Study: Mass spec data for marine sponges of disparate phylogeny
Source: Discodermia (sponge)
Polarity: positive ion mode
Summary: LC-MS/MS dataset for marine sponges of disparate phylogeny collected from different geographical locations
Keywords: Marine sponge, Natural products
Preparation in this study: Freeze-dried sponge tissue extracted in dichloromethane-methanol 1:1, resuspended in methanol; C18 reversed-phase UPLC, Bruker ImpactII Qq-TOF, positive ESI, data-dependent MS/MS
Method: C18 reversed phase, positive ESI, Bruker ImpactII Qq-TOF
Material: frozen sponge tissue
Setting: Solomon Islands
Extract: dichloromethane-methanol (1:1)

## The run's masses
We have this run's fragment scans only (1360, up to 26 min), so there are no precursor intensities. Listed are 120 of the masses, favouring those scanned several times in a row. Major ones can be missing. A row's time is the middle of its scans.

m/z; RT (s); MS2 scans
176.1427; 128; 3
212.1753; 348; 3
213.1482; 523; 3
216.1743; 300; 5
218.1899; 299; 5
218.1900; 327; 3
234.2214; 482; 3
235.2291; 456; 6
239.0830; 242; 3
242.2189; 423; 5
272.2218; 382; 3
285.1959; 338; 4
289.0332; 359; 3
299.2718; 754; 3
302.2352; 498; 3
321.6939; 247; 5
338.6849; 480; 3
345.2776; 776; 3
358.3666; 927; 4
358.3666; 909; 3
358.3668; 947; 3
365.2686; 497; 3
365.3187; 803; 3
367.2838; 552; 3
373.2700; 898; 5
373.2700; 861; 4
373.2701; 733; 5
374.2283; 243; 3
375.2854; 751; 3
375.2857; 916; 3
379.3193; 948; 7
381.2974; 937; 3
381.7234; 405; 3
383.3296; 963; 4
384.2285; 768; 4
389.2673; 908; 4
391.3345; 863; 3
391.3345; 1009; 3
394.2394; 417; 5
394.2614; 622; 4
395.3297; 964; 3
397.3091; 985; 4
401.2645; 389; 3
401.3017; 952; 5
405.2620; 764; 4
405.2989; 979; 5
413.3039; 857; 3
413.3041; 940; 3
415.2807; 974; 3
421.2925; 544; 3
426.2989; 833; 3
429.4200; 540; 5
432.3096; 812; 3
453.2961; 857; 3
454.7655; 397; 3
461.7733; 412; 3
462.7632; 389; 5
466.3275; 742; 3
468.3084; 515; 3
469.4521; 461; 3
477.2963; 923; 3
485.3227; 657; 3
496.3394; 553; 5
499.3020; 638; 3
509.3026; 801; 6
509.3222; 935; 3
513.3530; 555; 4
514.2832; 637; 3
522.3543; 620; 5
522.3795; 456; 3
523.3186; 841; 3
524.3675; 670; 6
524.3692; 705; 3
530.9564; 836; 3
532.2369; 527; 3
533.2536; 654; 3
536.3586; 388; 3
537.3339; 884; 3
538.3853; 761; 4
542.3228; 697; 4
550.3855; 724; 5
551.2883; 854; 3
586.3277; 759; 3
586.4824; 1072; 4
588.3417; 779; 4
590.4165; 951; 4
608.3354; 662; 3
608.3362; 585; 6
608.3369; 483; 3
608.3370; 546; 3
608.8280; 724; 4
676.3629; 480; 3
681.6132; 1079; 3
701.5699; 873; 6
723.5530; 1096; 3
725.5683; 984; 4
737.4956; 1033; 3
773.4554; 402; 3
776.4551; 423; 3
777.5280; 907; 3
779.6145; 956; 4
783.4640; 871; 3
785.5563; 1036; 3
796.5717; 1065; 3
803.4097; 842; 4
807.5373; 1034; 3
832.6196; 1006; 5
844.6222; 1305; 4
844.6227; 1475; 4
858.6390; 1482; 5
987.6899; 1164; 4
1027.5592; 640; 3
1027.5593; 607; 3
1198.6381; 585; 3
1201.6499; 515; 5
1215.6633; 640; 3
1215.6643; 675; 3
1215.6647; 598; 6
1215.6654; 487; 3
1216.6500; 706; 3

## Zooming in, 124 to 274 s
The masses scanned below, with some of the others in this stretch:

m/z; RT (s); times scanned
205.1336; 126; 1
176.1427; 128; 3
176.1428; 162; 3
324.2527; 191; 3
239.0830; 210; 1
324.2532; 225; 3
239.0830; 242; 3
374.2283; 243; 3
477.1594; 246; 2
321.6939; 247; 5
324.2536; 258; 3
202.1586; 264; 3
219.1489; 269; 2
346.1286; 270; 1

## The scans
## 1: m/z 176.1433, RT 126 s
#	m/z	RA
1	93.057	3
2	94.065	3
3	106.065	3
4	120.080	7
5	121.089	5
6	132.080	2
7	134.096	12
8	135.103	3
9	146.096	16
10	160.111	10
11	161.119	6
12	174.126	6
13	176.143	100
Composition C12H18N+; not identified further.
Fragment ions: 93.057 C6H7N+•; 94.065 C6H8N+; 106.065 C7H8N+; 120.080 C8H10N+; 121.089 C8H11N+•; 132.080 C9H10N+; 134.096 C9H12N+; 135.103 C9H13N+•; 146.096 C10H12N+; 160.111 C11H14N+; 161.119 C11H15N+•; 176.143 C12H18N+ precursor

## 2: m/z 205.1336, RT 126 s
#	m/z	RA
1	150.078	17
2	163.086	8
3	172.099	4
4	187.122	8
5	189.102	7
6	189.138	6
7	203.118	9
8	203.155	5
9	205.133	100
C12H17N2O+; most likely C12H16N2O as [M+H]+. No structure assigned.
Fragment ions: 150.078 C8H10N2O+•; 163.086 C9H11N2O+; 172.099 C11H12N2+•; 187.122 C12H15N2+; 189.102 C11H13N2O+; 205.133 C12H17N2O+ precursor

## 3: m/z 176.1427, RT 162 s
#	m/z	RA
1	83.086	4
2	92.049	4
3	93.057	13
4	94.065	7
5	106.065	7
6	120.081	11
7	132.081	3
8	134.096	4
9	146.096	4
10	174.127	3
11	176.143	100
Composition C12H18N+; not identified further. Class: Pyridines and derivatives.
Fragment ions: 83.086 C6H11+; 92.049 C6H6N+; 93.057 C6H7N+•; 94.065 C6H8N+; 106.065 C7H8N+; 120.081 C8H10N+; 132.081 C9H10N+; 134.096 C9H12N+; 146.096 C10H12N+; 176.143 C12H18N+ precursor

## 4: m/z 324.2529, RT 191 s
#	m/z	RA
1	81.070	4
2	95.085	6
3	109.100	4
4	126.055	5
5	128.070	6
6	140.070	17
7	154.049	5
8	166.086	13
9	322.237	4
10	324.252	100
C19H34NO3+; most likely C19H33NO3 as [M+H]+. No structure assigned. Class: Pyrrolidines.
Ranked candidates for C19H33NO3 [M+H]+: 0.15 Melophlin O, CCC(C)CCCCCCCCC(O)=C1C(=O)C(C)N(C)C1=O; 0.12 Melophlin N, CC(C)CCCCCCCCCC(O)=C1C(=O)C(C)N(C)C1=O; 0.09 Melophlin C, CCCCCCCC(C)CCCC(O)=C1C(=O)C(C)N(C)C1=O; 0.06 melophlin B, CCCCCCCCC(C)CCC(O)=C1C(=O)C(C)N(C)C1=O; 0.58 not listed
Fragment ions: 81.070 C6H9+; 95.085 C7H11+; 109.100 C8H13+; 126.055 C6H8NO2+; 128.070 C6H10NO2+; 140.070 C7H10NO2+; 154.049 C7H8NO3+; 166.086 C9H12NO2+; 324.252 C19H34NO3+ precursor

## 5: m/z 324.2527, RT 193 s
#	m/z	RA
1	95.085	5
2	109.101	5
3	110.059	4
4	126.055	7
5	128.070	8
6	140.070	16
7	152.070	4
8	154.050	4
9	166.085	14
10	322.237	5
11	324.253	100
C19H34NO3+; most likely C19H33NO3 as [M+H]+. No structure assigned.
Ranked candidates for C19H33NO3 [M+H]+: 0.15 Melophlin O, CCC(C)CCCCCCCCC(O)=C1C(=O)C(C)N(C)C1=O; 0.12 Melophlin N, CC(C)CCCCCCCCCC(O)=C1C(=O)C(C)N(C)C1=O; 0.09 Melophlin C, CCCCCCCC(C)CCCC(O)=C1C(=O)C(C)N(C)C1=O; 0.06 melophlin B, CCCCCCCCC(C)CCC(O)=C1C(=O)C(C)N(C)C1=O; 0.58 not listed
Fragment ions: 95.085 C7H11+; 109.101 C8H13+; 110.059 C6H8NO+; 126.055 C6H8NO2+; 128.070 C6H10NO2+; 140.070 C7H10NO2+; 152.070 C8H10NO2+; 154.050 C7H8NO3+; 166.085 C9H12NO2+; 324.253 C19H34NO3+ precursor

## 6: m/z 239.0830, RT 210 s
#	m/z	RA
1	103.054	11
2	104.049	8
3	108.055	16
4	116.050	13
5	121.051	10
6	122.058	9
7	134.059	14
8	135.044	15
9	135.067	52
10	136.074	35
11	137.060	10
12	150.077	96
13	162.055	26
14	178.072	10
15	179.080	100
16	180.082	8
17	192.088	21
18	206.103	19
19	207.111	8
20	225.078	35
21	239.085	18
By mass alone: 116.050 C8H6N+, 104.049 C7H6N+, 103.054 C8H7+. Tentative formulas, best first: C11H15N2O2S+ 0.19.

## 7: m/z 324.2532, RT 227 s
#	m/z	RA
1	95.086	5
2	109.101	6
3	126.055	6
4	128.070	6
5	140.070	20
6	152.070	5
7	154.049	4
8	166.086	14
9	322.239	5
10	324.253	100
C19H34NO3+; most likely C19H33NO3 as [M+H]+. No structure assigned. Class: Pyrrolidines.
Ranked candidates for C19H33NO3 [M+H]+: 0.15 Melophlin O, CCC(C)CCCCCCCCC(O)=C1C(=O)C(C)N(C)C1=O; 0.12 Melophlin N, CC(C)CCCCCCCCCC(O)=C1C(=O)C(C)N(C)C1=O; 0.09 Melophlin C, CCCCCCCC(C)CCCC(O)=C1C(=O)C(C)N(C)C1=O; 0.06 melophlin B, CCCCCCCCC(C)CCC(O)=C1C(=O)C(C)N(C)C1=O; 0.58 not listed
Fragment ions: 95.086 C7H11+; 109.101 C8H13+; 126.055 C6H8NO2+; 128.070 C6H10NO2+; 140.070 C7H10NO2+; 152.070 C8H10NO2+; 154.049 C7H8NO3+; 166.086 C9H12NO2+; 324.253 C19H34NO3+ precursor

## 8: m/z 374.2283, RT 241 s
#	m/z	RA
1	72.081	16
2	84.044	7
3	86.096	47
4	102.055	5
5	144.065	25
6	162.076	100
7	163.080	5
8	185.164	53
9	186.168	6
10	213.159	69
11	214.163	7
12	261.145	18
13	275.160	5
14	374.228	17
C17H32N3O6+; most likely C17H31N3O6 as [M+H]+. No structure assigned.
Fragment ions: 72.081 C4H10N+; 84.044 C4H6NO+; 86.096 C5H12N+; 102.055 C4H8NO2+; 144.065 C6H10NO3+; 162.076 C6H12NO4+; 185.164 C10H21N2O+; 213.159 C11H21N2O2+; 261.145 C11H21N2O5+; 275.160 C12H23N2O5+; 374.228 C17H32N3O6+ precursor

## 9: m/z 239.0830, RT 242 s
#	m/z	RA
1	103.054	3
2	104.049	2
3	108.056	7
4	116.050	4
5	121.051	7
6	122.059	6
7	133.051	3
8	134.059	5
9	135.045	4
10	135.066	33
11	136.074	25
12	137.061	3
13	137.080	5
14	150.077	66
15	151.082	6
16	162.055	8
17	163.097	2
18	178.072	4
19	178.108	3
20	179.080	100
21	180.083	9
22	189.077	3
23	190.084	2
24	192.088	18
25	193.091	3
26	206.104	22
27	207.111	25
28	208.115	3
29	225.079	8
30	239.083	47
Tentative formulas, best first: C11H15N2O2S+ 0.22.

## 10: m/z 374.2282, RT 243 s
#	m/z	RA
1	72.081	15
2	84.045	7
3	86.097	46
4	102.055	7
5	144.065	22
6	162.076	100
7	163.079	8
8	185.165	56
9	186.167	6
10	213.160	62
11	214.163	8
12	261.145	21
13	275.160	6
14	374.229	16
C17H32N3O6+; most likely C17H31N3O6 as [M+H]+. No structure assigned.
Fragment ions: 72.081 C4H10N+; 84.045 C4H6NO+; 86.097 C5H12N+; 102.055 C4H8NO2+; 144.065 C6H10NO3+; 162.076 C6H12NO4+; 185.165 C10H21N2O+; 213.160 C11H21N2O2+; 261.145 C11H21N2O5+; 275.160 C12H23N2O5+; 374.229 C17H32N3O6+ precursor

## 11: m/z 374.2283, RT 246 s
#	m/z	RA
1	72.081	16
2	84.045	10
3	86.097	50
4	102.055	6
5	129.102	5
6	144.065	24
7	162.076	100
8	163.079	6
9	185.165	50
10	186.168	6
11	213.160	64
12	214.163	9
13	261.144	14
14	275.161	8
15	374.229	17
C17H32N3O6+; most likely C17H31N3O6 as [M+H]+. No structure assigned.
Fragment ions: 72.081 C4H10N+; 84.045 C4H6NO+; 86.097 C5H12N+; 102.055 C4H8NO2+; 129.102 C6H13N2O+; 144.065 C6H10NO3+; 162.076 C6H12NO4+; 185.165 C10H21N2O+; 213.160 C11H21N2O2+; 261.144 C11H21N2O5+; 275.161 C12H23N2O5+; 374.229 C17H32N3O6+ precursor

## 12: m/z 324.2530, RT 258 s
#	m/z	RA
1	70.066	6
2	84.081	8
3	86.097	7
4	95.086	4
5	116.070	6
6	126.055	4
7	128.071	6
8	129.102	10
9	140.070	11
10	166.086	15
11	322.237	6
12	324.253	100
C19H34NO3+; most likely C19H33NO3 as [M+H]+. No structure assigned.
Ranked candidates for C19H33NO3 [M+H]+: 0.08 Melophlin C, CCCCCCCC(C)CCCC(O)=C1C(=O)C(C)N(C)C1=O; 0.05 Melophlin O, CCC(C)CCCCCCCCC(O)=C1C(=O)C(C)N(C)C1=O; 0.05 Melophlin N, CC(C)CCCCCCCCCC(O)=C1C(=O)C(C)N(C)C1=O; 0.04 CCCCCCCCC(C)CCC(=O)C1=C(O)C(C)N(C)C1=O; 0.78 not listed
Fragment ions: 70.066 C4H8N+; 84.081 C5H10N+; 86.097 C5H12N+; 95.086 C7H11+; 116.070 C5H10NO2+; 126.055 C6H8NO2+; 128.071 C6H10NO2+; 140.070 C7H10NO2+; 166.086 C9H12NO2+; 324.253 C19H34NO3+ precursor

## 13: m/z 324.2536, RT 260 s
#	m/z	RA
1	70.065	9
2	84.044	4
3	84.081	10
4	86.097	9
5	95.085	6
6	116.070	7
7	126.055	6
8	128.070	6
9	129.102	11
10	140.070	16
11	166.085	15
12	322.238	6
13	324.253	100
C19H34NO3+; most likely C19H33NO3 as [M+H]+. No structure assigned.
Ranked candidates for C19H33NO3 [M+H]+: 0.15 Melophlin O, CCC(C)CCCCCCCCC(O)=C1C(=O)C(C)N(C)C1=O; 0.15 Melophlin C, CCCCCCCC(C)CCCC(O)=C1C(=O)C(C)N(C)C1=O; 0.10 Melophlin N, CC(C)CCCCCCCCCC(O)=C1C(=O)C(C)N(C)C1=O; 0.09 melophlin B, CCCCCCCCC(C)CCC(O)=C1C(=O)C(C)N(C)C1=O; 0.51 not listed
Fragment ions: 70.065 C4H8N+; 84.044 C4H6NO+; 84.081 C5H10N+; 86.097 C5H12N+; 95.085 C7H11+; 116.070 C5H10NO2+; 126.055 C6H8NO2+; 128.070 C6H10NO2+; 140.070 C7H10NO2+; 166.085 C9H12NO2+; 324.253 C19H34NO3+ precursor

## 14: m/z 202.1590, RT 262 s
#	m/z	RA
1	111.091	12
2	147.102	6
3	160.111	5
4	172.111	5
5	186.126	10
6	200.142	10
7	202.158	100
C14H20N+; most likely C14H19N as [M+H]+. No structure assigned.

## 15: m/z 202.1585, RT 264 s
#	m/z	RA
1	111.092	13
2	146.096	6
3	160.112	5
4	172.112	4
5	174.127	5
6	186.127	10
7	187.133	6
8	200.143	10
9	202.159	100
C14H20N+; most likely C14H19N as [M+H]+. No structure assigned.
Ranked candidates for C14H19N [M+H]+: 0.14 6-methyl-1,2,3,4,7,8,9,10-octahydrophenanthridine, Cc1nc2c(c3c1CCCC3)CCCC2; 0.04 CC1CCCc2cc3c(nc21)CCCC3 (in silico); 0.82 not listed
Fragment ions: 146.096 C10H12N+; 160.112 C11H14N+; 172.112 C12H14N+; 174.127 C12H16N+; 186.127 C13H16N+; 202.159 C14H20N+ precursor

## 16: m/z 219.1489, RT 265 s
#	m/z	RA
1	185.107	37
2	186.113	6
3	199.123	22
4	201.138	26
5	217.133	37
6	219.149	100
C13H19N2O+; most likely C13H18N2O as [M+H]+. No structure assigned.

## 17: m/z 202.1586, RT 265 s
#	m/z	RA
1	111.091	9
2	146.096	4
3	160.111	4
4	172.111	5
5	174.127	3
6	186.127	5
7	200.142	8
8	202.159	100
C14H20N+; most likely C14H19N as [M+H]+. No structure assigned.
Ranked candidates for C14H19N [M+H]+: 0.14 6-methyl-1,2,3,4,7,8,9,10-octahydrophenanthridine, Cc1nc2c(c3c1CCCC3)CCCC2; 0.04 CC1CCCc2cc3c(nc21)CCCC3 (in silico); 0.82 not listed
Fragment ions: 146.096 C10H12N+; 160.111 C11H14N+; 172.111 C12H14N+; 174.127 C12H16N+; 186.127 C13H16N+; 202.159 C14H20N+ precursor

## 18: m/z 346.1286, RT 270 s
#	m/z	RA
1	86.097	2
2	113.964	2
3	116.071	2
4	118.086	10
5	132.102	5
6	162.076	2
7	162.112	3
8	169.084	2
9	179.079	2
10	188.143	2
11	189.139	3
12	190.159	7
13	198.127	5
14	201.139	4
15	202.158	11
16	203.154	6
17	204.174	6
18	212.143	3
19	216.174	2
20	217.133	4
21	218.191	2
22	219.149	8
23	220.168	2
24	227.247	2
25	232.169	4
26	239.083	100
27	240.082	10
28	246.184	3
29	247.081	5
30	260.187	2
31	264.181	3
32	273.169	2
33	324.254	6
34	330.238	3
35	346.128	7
By mass alone: 132.102 C6H14NO2+, 118.086 C5H12NO2+.

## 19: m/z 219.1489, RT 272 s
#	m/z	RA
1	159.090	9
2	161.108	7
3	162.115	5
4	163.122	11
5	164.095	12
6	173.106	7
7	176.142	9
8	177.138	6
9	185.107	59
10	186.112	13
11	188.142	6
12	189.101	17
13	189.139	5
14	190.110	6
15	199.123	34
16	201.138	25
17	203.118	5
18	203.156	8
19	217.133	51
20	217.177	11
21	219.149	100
C13H19N2O+; most likely C13H18N2O as [M+H]+. No structure assigned.
Fragment ions: 159.090 C10H11N2+; 161.108 C10H13N2+; 163.122 C10H15N2+; 164.095 C9H12N2O+•; 173.106 C11H13N2+; 176.142 C12H18N+; 177.138 C11H17N2+; 185.107 C12H13N2+; 189.101 C11H13N2O+; 190.110 C11H14N2O+•; 201.138 C13H17N2+; 203.118 C12H15N2O+; 219.149 C13H19N2O+ precursor

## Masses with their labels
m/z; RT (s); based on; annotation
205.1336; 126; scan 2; probably C12H16N2O [M+H]+
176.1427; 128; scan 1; C12H18N+
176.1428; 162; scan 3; C12H18N+
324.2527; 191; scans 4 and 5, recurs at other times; probably C19H33NO3 [M+H]+ (perhaps background, or a peak's tail)
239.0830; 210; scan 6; unassigned
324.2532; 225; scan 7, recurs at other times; probably C19H33NO3 [M+H]+ (perhaps background, or a peak's tail)
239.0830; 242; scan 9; unassigned
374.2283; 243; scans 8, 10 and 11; probably C17H31N3O6 [M+H]+
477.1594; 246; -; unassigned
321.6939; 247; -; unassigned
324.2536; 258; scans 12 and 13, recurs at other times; probably C19H33NO3 [M+H]+ (perhaps background, or a peak's tail)
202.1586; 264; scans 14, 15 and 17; probably C14H19N [M+H]+
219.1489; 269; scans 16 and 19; probably C13H18N2O [M+H]+
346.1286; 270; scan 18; unassigned